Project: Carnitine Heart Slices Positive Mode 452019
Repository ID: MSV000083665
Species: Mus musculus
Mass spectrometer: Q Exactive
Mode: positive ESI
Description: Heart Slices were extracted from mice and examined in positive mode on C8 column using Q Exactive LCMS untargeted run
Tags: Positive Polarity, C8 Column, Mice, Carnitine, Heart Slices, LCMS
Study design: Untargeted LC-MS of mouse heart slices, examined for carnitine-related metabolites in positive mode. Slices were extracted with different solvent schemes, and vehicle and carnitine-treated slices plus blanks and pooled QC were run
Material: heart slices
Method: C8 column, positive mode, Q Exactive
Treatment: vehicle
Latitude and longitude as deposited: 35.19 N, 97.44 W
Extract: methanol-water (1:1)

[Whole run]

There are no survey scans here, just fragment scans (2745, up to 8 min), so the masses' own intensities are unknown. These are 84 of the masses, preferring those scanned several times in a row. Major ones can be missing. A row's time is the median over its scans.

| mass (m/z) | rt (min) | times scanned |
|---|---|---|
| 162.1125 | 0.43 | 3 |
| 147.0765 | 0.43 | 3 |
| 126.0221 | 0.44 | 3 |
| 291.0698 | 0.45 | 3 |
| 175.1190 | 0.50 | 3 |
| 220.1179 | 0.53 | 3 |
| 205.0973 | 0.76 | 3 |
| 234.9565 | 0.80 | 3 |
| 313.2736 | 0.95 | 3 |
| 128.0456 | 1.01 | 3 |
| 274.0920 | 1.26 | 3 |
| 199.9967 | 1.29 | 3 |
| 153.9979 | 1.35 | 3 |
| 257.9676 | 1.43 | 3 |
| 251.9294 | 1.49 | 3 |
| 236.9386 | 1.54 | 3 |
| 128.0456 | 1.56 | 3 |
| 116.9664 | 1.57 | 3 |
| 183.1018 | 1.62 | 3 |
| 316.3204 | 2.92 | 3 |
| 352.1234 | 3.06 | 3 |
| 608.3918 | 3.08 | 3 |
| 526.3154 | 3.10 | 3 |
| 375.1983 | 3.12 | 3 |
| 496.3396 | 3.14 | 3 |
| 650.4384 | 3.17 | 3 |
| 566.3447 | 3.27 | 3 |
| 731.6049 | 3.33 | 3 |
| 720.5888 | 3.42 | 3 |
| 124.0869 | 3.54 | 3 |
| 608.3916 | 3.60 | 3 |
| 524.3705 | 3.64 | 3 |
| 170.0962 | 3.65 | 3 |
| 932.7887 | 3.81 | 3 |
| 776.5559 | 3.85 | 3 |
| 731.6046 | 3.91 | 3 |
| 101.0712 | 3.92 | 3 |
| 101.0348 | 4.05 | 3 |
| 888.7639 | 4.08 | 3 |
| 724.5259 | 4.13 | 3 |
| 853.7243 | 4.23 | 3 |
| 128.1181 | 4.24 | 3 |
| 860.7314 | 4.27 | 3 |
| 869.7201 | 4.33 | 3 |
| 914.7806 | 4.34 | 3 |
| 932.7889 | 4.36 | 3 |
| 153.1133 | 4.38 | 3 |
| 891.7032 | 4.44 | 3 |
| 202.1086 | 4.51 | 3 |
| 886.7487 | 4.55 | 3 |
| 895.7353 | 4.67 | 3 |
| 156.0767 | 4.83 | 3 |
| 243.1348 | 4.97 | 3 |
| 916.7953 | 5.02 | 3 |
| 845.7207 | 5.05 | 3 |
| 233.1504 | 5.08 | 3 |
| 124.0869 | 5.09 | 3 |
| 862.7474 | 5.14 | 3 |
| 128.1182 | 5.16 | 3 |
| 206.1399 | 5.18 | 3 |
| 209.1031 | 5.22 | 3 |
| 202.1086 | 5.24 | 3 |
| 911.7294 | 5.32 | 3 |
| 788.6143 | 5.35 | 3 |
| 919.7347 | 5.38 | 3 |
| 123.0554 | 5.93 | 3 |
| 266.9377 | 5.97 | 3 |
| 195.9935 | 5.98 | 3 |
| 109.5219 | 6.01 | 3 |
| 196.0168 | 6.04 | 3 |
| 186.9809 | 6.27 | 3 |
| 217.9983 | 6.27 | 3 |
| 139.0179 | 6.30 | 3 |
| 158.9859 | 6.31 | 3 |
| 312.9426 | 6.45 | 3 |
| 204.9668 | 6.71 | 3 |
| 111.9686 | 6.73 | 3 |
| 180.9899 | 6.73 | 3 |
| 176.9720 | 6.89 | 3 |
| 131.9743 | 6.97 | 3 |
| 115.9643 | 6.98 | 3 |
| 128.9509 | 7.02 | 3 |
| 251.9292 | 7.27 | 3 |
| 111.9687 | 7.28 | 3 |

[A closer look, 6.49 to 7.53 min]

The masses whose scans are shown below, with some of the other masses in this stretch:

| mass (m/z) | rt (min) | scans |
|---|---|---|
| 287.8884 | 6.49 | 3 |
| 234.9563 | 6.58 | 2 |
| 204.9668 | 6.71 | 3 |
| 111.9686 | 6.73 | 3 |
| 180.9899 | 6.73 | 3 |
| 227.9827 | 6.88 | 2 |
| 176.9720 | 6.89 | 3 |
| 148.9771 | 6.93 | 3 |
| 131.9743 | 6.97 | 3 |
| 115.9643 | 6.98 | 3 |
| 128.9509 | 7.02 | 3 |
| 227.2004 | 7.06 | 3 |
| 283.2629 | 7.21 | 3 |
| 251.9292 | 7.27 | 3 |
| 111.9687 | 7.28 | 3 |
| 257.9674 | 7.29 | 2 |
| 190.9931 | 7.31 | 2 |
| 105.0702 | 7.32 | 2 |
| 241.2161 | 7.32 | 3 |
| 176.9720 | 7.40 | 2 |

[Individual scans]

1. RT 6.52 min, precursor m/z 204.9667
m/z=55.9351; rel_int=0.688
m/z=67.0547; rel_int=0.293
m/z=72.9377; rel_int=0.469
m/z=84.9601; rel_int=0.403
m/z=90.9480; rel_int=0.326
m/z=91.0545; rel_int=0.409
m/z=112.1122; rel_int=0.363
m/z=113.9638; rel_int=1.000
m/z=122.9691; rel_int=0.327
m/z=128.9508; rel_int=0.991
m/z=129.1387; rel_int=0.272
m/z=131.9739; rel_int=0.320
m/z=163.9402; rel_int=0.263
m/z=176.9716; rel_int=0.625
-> Probably not a sample metabolite as such: iron adduct ion, FeC4H7NO5+. (p = 0.89)

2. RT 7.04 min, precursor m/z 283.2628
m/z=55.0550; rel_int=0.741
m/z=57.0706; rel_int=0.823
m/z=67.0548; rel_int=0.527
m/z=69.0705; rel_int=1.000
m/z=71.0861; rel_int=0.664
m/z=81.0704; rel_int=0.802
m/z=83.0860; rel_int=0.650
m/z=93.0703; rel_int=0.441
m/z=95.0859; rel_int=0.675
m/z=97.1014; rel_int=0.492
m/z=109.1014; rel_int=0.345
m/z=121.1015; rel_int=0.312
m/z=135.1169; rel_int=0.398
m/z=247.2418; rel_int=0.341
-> The ion is C18H35O2+. (p = 1.00). Class: Fatty Acyls.
Annotated peaks:
247.2418: C18H31+ (loss of 2 H2O)
135.1169: C10H15+
121.1015: C9H13+
109.1014: C8H13+ (loss of C10H22O2)
97.1014: C7H13+ (loss of C11H22O2)
95.0859: C7H11+ (loss of C11H24O2)
93.0703: C7H9+
83.0860: C6H11+
81.0704: C6H9+
71.0861: C5H11+
69.0705: C5H9+
67.0548: C5H7+
57.0706: C4H9+
55.0550: C4H7+

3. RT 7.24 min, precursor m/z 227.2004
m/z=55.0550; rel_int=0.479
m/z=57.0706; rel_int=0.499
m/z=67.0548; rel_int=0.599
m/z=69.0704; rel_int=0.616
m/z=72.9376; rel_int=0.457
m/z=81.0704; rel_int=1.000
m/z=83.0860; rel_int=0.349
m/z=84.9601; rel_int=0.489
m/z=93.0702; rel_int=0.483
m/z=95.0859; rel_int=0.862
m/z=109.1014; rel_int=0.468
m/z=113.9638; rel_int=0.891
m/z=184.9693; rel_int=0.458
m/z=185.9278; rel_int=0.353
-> C14H27O2+; most likely C14H26O2 as [M+H]+. No structure assigned. (p = 0.90).
Annotated peaks:
109.1014: C8H13+ (loss of C6H14O2)
95.0859: C7H11+ (loss of C7H16O2)
93.0702: C7H9+
83.0860: C6H11+ (loss of C8H16O2)
81.0704: C6H9+ (loss of C8H18O2)
69.0704: C5H9+ (loss of C9H18O2)
67.0548: C5H7+ (loss of C9H20O2)
57.0706: C4H9+ (loss of C10H18O2)
55.0550: C4H7+ (loss of C10H20O2)

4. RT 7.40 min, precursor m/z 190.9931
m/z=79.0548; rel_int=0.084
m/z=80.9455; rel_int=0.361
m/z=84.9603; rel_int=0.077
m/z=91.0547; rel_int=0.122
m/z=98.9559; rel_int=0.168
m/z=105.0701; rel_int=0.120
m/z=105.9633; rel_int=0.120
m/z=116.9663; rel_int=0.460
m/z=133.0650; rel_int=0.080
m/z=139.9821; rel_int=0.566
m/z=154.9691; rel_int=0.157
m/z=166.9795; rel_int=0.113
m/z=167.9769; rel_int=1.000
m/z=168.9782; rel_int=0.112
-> Reads as inorganic or metal-containing ion. (p = 0.80)

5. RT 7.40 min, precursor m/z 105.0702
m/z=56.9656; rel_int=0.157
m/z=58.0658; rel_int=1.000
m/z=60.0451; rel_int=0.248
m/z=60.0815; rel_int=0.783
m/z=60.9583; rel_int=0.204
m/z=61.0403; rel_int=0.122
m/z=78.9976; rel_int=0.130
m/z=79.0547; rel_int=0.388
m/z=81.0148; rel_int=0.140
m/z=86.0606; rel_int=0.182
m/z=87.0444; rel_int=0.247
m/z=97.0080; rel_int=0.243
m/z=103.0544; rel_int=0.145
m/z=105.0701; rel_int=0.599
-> The ion is C8H9+. May be an in-source fragment.

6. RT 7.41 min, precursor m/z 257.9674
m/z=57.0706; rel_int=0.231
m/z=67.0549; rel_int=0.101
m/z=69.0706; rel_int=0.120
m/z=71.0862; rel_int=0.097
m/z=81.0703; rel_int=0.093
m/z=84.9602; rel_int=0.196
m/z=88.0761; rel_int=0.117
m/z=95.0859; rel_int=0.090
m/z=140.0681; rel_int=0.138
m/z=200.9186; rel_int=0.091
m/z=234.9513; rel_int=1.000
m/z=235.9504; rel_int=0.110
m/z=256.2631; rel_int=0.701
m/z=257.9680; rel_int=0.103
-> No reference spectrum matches. No formula scored well. Low-mass fragments fit 57.0706 C4H9+.

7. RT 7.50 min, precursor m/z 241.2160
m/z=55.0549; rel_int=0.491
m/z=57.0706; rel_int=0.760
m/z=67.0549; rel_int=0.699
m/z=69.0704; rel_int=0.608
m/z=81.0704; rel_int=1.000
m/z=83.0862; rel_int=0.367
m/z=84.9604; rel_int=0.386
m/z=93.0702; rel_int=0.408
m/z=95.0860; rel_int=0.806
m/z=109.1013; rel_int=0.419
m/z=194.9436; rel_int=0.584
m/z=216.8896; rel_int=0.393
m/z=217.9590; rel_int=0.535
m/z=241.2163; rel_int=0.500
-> The ion is C15H29O2+. (p = 1.00).
Annotated peaks:
241.2163: C15H29O2+ (precursor)
109.1013: C8H13+ (loss of C7H16O2)
95.0860: C7H11+ (loss of C8H18O2)
93.0702: C7H9+
83.0862: C6H11+ (loss of C9H18O2)
81.0704: C6H9+ (loss of C9H20O2)
69.0704: C5H9+ (loss of C10H20O2)
67.0549: C5H7+ (loss of C10H22O2)
57.0706: C4H9+ (loss of C11H20O2)
55.0549: C4H7+ (loss of C11H22O2)

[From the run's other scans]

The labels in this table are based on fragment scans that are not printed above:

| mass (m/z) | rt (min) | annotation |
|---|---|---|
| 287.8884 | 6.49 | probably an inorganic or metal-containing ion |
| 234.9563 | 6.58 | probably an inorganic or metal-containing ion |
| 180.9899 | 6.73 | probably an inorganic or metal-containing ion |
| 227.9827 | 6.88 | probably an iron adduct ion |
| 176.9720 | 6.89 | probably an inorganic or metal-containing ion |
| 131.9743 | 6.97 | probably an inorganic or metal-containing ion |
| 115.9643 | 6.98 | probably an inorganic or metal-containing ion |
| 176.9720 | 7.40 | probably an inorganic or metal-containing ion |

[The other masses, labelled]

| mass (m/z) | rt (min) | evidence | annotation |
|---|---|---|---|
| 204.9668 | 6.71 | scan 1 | probably an iron adduct ion |
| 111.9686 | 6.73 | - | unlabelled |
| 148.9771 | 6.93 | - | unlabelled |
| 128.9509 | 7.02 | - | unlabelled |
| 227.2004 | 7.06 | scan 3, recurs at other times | probably C14H26O2 [M+H]+ (perhaps background, or a peak's tail) |
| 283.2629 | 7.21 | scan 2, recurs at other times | C18H35O2+ (perhaps background, or a peak's tail) |
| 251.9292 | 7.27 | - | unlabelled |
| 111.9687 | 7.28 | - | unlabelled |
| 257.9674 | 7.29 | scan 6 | unlabelled |
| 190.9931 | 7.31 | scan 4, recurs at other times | probably an inorganic or metal-containing ion (perhaps background, or a peak's tail) |
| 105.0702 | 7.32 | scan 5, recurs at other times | probably C8H9+ (perhaps background, or a peak's tail) |
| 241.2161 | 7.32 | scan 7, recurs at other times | C15H29O2+ (perhaps background, or a peak's tail) |